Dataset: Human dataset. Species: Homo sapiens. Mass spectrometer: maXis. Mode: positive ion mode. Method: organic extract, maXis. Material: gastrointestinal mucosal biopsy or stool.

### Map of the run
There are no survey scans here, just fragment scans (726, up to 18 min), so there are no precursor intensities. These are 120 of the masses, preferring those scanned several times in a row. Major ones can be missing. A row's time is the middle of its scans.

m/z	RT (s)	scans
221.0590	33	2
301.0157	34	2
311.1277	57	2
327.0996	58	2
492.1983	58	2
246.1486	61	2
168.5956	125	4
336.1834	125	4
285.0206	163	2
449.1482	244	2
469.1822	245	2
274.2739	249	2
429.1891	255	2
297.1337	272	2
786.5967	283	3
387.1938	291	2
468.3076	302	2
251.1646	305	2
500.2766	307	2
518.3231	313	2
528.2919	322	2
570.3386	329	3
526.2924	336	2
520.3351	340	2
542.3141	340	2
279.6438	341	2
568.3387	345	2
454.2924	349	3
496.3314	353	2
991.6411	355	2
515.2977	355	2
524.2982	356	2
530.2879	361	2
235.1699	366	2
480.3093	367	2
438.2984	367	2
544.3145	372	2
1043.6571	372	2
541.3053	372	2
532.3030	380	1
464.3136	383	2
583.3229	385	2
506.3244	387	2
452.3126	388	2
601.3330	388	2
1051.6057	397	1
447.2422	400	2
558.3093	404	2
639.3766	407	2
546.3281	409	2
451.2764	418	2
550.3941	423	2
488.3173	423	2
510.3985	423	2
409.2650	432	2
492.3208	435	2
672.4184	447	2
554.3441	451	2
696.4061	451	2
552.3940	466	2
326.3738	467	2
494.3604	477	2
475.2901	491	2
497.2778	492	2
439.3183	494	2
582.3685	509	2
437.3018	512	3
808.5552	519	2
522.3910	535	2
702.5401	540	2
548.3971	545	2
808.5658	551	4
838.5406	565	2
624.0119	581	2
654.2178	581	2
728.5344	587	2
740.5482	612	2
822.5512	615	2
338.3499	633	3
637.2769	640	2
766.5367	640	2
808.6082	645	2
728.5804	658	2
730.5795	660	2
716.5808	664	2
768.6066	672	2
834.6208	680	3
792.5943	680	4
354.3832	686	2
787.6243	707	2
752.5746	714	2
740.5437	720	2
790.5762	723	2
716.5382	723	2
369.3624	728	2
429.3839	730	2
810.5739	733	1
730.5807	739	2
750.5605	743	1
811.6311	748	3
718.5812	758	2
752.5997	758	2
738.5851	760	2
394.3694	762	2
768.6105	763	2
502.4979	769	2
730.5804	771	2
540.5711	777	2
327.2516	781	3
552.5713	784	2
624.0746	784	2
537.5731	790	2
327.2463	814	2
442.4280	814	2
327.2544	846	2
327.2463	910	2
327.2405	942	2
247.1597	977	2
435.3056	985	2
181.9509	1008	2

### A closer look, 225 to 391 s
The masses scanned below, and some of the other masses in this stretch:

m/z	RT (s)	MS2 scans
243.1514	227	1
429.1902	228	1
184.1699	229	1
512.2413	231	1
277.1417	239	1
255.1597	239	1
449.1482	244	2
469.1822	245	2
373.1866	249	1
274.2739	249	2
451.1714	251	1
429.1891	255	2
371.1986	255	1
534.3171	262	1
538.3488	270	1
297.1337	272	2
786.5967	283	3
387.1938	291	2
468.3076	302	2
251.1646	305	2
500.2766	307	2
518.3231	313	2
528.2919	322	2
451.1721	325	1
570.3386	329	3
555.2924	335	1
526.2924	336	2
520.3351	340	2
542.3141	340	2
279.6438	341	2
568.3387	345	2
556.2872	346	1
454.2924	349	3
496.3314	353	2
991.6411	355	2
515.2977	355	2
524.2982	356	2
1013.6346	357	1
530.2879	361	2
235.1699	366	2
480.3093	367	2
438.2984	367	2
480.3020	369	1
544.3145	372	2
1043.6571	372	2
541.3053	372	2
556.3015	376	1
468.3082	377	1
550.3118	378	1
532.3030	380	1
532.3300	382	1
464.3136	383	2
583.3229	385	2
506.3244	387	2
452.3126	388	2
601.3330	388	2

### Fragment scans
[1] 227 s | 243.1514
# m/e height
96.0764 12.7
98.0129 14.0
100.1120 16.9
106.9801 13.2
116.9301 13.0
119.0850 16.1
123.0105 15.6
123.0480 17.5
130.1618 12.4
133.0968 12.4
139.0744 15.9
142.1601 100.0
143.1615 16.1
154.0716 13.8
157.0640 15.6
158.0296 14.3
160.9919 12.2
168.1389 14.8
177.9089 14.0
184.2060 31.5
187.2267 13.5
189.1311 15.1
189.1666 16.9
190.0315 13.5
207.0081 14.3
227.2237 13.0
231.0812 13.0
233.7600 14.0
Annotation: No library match. Formula: undetermined. Small ions: 168.1389 C10H18NO+, 100.1120 C6H14N+.

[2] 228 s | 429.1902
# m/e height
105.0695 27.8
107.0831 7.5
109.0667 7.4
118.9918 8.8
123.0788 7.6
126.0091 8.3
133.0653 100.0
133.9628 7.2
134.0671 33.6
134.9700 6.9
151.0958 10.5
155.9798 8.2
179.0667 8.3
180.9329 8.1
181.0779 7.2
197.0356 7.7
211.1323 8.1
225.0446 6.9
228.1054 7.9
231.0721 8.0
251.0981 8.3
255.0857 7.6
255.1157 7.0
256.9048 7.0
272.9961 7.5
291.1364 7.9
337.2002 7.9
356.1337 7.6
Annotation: Ion formula probably C24H29O7+.
Peak assignments: m/z 291.1364 C20H19O2+; m/z 255.0857 C12H15O6+; m/z 211.1323 C12H19O3+; m/z 151.0958 C6H15O4+; m/z 133.0653 C9H9O+; m/z 123.0788 C8H11O+; m/z 105.0695 C8H9+

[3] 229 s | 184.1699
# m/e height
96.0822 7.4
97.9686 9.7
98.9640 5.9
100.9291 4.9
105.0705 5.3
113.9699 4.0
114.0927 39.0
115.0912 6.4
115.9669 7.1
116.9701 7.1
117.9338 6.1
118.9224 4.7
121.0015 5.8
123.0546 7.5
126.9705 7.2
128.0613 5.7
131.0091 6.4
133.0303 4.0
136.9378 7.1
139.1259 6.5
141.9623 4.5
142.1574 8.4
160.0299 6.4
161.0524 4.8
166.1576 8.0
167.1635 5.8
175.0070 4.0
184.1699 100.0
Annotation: Ion C11H22NO+, likely [M+H]+ of C11H21NO; structure open.

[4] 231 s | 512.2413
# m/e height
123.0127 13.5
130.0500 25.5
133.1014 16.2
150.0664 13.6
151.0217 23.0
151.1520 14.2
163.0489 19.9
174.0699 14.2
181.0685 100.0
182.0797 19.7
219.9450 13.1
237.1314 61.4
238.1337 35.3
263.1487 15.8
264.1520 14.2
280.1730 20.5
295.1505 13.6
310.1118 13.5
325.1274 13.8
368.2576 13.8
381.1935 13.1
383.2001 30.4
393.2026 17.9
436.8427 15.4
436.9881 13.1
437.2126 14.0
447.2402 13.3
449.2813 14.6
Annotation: Ion C24H38N3O7S+, likely [M+H]+ of C24H37N3O7S; structure open. Class: Carboxylic acids and derivatives. A better scan would help confirm this.
Candidates for C24H37N3O7S [M+H]+, with the chance of each: CC(C)(C)c1cc(SCC(NC(=O)CCC(N)C(=O)O)C(=O)NCC(=O)O)cc(C(C)(C)C)c1O (in silico) (0.20); not listed (0.80)
Peak assignments: m/z 437.2126 C22H33N2O5S+; m/z 383.2001 C19H31N2O4S+; m/z 381.1935 C17H33O7S+; m/z 368.2576 C21H38NO2S+; m/z 325.1274 C16H21O7+; m/z 310.1118 C15H20NO4S+; m/z 295.1505 C11H23N2O7+; m/z 264.1520 C14H22N3S+; m/z 263.1487 C12H23O6+; m/z 238.1337 C15H16N3+; m/z 182.0797 C9H12NO3+; m/z 181.0685 C10H13OS+; m/z 174.0699 C6H12N3OS+; m/z 163.0489 C8H7N2O2+; m/z 151.0217 C8H7OS+; m/z 150.0664 C7H8N3O+; m/z 133.1014 C10H13+; m/z 130.0500 C5H8NO3+

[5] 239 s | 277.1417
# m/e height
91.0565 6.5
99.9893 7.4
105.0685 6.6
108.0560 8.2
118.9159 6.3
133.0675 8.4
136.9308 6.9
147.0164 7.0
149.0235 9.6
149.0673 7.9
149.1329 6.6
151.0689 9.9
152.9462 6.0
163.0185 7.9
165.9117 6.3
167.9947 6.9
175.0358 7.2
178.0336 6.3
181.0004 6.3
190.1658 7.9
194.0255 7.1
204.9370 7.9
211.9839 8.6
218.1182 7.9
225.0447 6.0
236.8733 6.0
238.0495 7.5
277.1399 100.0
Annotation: Ion formula probably C14H22NaO4+. This ion alone may not settle the call.

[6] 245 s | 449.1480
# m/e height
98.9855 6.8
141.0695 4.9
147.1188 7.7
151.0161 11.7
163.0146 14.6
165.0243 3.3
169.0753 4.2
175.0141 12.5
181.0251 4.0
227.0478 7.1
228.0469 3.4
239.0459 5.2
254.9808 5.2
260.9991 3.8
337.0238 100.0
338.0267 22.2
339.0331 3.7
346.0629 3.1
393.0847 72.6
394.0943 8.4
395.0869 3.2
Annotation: Ion formula probably C19H31O8P2+. A better scan would help confirm this.
Candidates for C19H30O8P2 [M+H]+, with the chance of each: CC(C)(C)c1ccc(OP2(=O)OCC3(COP(=O)(O)OC3)CO2)c(C(C)(C)C)c1 (0.32); not listed (0.68)
Peak assignments: m/z 393.0847 C15H23O8P2+; m/z 337.0238 C11H15O8P2+; m/z 254.9808 C6H9O7P2+; m/z 239.0459 C11H12O4P+; m/z 175.0141 C6H8O4P+; m/z 163.0146 C5H8O4P+; m/z 141.0695 C11H9+

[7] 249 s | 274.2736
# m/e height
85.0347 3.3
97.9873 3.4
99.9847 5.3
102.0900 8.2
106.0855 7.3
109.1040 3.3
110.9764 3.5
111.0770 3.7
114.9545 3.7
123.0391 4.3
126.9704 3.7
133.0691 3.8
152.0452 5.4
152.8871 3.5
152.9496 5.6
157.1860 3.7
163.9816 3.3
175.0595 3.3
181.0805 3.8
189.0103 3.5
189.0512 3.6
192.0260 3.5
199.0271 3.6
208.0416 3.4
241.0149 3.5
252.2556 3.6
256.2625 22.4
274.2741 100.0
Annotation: Composition C16H36NO2+; not identified further.

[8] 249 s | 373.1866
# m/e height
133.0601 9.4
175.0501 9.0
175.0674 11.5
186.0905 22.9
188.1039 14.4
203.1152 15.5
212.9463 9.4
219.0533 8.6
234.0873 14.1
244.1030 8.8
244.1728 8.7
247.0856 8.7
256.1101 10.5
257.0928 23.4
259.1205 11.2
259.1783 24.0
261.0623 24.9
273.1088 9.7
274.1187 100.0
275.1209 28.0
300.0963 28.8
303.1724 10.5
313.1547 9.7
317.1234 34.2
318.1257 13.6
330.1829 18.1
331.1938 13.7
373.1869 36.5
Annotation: Reads as calcium adduct ion (CaC15H31N3O5+).

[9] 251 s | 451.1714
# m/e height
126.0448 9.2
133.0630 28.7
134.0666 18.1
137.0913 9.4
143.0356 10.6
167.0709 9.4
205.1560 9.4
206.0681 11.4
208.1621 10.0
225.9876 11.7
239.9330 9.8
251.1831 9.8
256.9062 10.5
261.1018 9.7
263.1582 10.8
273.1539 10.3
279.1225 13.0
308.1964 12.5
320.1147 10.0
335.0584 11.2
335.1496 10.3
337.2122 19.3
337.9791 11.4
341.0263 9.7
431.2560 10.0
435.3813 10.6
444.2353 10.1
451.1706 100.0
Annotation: Composition C24H28NaO7+; not identified further. This ion alone may not settle the call.

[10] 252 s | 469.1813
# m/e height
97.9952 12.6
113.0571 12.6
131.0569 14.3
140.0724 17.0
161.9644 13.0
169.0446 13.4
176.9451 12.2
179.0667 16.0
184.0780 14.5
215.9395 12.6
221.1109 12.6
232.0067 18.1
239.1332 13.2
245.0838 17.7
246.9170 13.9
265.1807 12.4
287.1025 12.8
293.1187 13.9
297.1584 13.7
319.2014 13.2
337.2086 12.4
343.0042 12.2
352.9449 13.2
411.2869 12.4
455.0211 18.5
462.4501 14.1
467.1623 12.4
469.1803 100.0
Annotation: Ion formula probably C24H30NaO8+. A better scan would help confirm this. Some main peaks are unassigned, so the spectrum may be mixed.

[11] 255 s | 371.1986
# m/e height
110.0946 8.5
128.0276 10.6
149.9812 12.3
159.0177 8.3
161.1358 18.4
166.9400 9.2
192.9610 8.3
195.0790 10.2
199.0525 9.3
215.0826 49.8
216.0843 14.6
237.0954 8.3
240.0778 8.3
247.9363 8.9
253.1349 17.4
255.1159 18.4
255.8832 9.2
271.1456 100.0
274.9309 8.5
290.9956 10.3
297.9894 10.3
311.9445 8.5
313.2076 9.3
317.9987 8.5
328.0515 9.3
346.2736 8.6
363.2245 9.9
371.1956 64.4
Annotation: Ion formula probably C21H27N2O4+. A better scan would help confirm this.
Peak assignments: m/z 371.1956 precursor; m/z 271.1456 C16H19N2O2+; m/z 255.1159 C20H15+; m/z 253.1349 C16H17N2O+; m/z 215.0826 C12H11N2O2+; m/z 195.0790 C14H11O+

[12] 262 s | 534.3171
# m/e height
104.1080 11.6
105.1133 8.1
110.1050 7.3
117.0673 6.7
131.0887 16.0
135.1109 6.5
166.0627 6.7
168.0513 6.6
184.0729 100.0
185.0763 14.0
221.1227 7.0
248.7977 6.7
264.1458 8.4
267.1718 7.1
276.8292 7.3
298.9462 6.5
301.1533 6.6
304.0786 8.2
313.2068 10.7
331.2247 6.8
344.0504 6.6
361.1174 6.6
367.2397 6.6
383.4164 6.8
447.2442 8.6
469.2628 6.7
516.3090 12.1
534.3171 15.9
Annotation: A weak lead: PC 18:2, C26H48NO8P, [M+H]+.
Peak assignments: m/z 534.3171 precursor; m/z 516.3090 C26H47NO7P+; m/z 367.2397 C21H36O3P+; m/z 301.1533 C15H26O4P+; m/z 166.0627 C5H13NO3P+; m/z 104.1080 C5H14NO+

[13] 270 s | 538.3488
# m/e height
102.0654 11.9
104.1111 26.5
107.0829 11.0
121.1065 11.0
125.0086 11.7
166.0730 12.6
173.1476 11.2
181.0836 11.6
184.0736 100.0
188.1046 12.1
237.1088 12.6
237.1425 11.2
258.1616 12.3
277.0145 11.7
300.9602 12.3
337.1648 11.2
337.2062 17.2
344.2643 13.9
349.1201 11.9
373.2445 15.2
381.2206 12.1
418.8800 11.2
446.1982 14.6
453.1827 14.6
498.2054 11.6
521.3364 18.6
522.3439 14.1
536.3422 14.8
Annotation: Ion C26H53NO8P+, likely [M+H]+ of C26H52NO8P; structure open.

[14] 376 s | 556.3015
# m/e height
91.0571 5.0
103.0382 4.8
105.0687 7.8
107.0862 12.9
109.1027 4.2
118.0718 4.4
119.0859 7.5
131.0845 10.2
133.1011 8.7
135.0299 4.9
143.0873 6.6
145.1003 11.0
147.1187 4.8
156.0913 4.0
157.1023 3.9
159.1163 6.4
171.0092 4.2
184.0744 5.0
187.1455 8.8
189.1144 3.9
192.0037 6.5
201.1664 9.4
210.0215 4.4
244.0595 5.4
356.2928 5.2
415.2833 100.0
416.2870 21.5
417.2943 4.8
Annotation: Composition C28H47NO8P+; not identified further. Class: Glycerophospholipids.
Peak assignments: m/z 415.2833 C26H39O4+; m/z 356.2928 C24H38NO+; m/z 244.0595 C13H10NO4+; m/z 192.0037 C5H7NO5P+; m/z 159.1163 C12H15+; m/z 145.1003 C11H13+; m/z 133.1011 C10H13+; m/z 131.0845 C10H11+; m/z 119.0859 C9H11+; m/z 107.0862 C8H11+; m/z 105.0687 C8H9+; m/z 103.0382 C4H7O3+

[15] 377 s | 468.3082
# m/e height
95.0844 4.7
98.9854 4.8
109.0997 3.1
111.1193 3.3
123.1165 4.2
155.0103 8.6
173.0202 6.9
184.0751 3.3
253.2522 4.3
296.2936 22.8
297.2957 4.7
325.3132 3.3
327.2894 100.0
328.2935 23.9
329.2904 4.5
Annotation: Level 3: LPE 17:0 | C22H46NO7P | [M+H]+.
Peak assignments: m/z 327.2894 C20H39O3+; m/z 296.2936 C19H38NO+; m/z 253.2522 C17H33O+; m/z 173.0202 C3H10O6P+; m/z 155.0103 C3H8O5P+; m/z 123.1165 C9H15+; m/z 95.0844 C7H11+

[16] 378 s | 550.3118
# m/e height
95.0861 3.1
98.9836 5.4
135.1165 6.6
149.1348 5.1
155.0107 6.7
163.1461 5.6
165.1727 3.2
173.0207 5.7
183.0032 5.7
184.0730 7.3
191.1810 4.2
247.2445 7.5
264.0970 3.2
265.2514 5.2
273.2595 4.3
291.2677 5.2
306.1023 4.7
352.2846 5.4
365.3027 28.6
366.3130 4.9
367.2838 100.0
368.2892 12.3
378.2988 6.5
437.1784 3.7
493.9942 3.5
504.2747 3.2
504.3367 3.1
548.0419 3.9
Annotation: Composition C26H49NO9P+; not identified further. Class: Glycerophospholipids.
Peak assignments: m/z 378.2988 C23H40NO3+; m/z 367.2838 C22H39O4+; m/z 366.3130 C19H45NO3P+; m/z 365.3027 C23H41O3+; m/z 352.2846 C21H38NO3+; m/z 291.2677 C20H35O+; m/z 265.2514 C18H33O+; m/z 173.0207 C3H10O6P+; m/z 155.0107 C3H8O5P+; m/z 135.1165 C10H15+; m/z 98.9836 H4O4P+

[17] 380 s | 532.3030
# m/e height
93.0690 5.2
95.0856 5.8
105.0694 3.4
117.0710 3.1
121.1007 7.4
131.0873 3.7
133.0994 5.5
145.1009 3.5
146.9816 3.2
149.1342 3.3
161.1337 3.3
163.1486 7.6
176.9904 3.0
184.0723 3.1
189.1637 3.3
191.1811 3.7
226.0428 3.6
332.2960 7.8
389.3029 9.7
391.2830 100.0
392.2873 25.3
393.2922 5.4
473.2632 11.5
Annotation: Composition C26H47NO8P+; not identified further.
Peak assignments: m/z 473.2632 C24H42O7P+; m/z 391.2830 C24H39O4+; m/z 389.3029 C25H41O3+; m/z 332.2960 C22H38NO+; m/z 163.1486 C12H19+; m/z 133.0994 C10H13+; m/z 121.1007 C9H13+; m/z 95.0856 C7H11+; m/z 93.0690 C7H9+

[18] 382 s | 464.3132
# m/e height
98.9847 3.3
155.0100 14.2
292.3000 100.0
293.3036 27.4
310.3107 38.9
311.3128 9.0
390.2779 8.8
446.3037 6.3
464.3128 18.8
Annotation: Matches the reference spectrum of LPE O-18:2: C23H46NO6P, ion [M+H]+.
Peak assignments: m/z 464.3128 precursor; m/z 446.3037 C23H45NO5P+; m/z 390.2779 C20H41NO4P+; m/z 310.3107 C20H40NO+; m/z 292.3000 C20H38N+; m/z 155.0100 C3H8O5P+

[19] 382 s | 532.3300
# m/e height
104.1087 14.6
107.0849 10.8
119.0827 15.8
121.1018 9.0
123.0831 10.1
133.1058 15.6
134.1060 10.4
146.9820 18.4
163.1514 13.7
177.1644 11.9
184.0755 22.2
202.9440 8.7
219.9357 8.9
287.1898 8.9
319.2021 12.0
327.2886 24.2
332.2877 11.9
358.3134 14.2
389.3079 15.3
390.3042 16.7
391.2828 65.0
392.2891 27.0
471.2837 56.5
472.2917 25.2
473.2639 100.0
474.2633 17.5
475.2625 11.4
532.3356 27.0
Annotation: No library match. Formula: undetermined. Small ions: 121.1018 C9H13+.

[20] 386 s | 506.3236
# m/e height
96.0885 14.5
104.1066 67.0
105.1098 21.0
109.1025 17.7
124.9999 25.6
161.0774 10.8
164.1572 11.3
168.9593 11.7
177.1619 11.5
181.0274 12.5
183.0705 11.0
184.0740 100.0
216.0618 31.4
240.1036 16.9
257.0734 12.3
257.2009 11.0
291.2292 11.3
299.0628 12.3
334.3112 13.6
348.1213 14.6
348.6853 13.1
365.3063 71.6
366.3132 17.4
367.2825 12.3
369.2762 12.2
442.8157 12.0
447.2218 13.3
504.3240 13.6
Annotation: Ion formula probably C25H49NO7P+.
Peak assignments: m/z 369.2762 C18H42O5P+; m/z 367.2825 C22H39O4+; m/z 366.3132 C19H45NO3P+; m/z 365.3063 C23H41O3+; m/z 334.3112 C22H40NO+; m/z 291.2292 C19H31O2+; m/z 216.0618 C5H15NO6P+; m/z 177.1619 C13H21+; m/z 124.9999 C2H6O4P+; m/z 104.1066 C5H14NO+

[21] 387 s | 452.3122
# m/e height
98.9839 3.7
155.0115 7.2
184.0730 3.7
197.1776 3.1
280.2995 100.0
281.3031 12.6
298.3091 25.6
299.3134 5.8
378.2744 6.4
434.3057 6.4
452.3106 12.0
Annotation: Likely the lipid LPE O-17:1 (C22H46NO6P, [M+H]+).
Peak assignments: m/z 452.3106 precursor; m/z 378.2744 C19H41NO4P+; m/z 298.3091 C19H40NO+; m/z 280.2995 C19H38N+

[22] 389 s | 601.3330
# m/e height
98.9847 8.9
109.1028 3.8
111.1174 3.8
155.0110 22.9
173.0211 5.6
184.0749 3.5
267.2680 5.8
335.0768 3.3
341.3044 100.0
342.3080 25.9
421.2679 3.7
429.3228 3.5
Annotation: A weak lead: LPI 18:0, C27H53O12P, [M+H]+.
Peak assignments: m/z 341.3044 C21H41O3+; m/z 267.2680 C18H35O+; m/z 173.0211 C3H10O6P+; m/z 98.9847 H4O4P+

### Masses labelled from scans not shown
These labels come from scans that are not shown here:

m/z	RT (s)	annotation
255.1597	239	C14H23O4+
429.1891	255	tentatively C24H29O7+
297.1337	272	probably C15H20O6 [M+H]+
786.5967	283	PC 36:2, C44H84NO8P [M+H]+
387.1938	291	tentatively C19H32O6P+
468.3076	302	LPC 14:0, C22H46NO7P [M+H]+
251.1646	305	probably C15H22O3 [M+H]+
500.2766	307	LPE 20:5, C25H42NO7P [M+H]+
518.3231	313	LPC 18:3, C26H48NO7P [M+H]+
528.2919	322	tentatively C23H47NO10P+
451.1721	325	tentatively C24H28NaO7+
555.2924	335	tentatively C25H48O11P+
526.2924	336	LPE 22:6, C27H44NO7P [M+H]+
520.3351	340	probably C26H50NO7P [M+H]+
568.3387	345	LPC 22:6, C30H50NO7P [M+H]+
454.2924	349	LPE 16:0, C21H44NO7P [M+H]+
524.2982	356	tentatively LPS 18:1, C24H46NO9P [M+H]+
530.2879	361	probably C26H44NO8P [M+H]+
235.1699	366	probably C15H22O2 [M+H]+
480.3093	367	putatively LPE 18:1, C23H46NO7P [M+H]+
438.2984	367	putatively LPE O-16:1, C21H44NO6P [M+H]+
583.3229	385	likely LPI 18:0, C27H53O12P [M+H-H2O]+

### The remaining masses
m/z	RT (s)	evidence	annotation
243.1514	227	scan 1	unlabelled
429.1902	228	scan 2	tentatively C24H29O7+
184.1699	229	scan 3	probably C11H21NO [M+H]+
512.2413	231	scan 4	probably C24H37N3O7S [M+H]+
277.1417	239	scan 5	tentatively C14H22NaO4+
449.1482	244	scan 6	tentatively C19H31O8P2+
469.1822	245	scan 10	tentatively C24H30NaO8+ (the spectrum may be mixed)
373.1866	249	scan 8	probably a calcium adduct ion
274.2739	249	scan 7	probably C16H36NO2+
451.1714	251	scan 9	probably C24H28NaO7+
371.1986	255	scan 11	tentatively C21H27N2O4+
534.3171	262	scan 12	tentatively PC 18:2, C26H48NO8P [M+H]+
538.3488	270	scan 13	probably C26H52NO8P [M+H]+
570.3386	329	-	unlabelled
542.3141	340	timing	probably [M+Na]+ of the molecule that gives 520.3351 (C26H50NO7P)
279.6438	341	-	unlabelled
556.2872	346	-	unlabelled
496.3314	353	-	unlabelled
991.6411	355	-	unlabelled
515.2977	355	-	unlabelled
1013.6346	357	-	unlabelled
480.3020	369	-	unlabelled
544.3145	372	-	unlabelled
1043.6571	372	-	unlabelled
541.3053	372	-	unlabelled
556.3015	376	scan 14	C28H47NO8P+
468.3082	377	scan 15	LPE 17:0, C22H46NO7P [M+H]+
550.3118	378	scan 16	C26H49NO9P+
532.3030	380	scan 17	C26H47NO8P+
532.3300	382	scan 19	unlabelled
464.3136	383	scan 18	putatively LPE O-18:2, C23H46NO6P [M+H]+
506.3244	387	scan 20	tentatively C25H49NO7P+
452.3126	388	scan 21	likely LPE O-17:1, C22H46NO6P [M+H]+
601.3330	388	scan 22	tentatively LPI 18:0, C27H53O12P [M+H]+

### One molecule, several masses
- At 340 s, 2 masses probably come from one molecule, C26H50NO7P: 520.3351 [M+H]+ and 542.3141 [M+Na]+.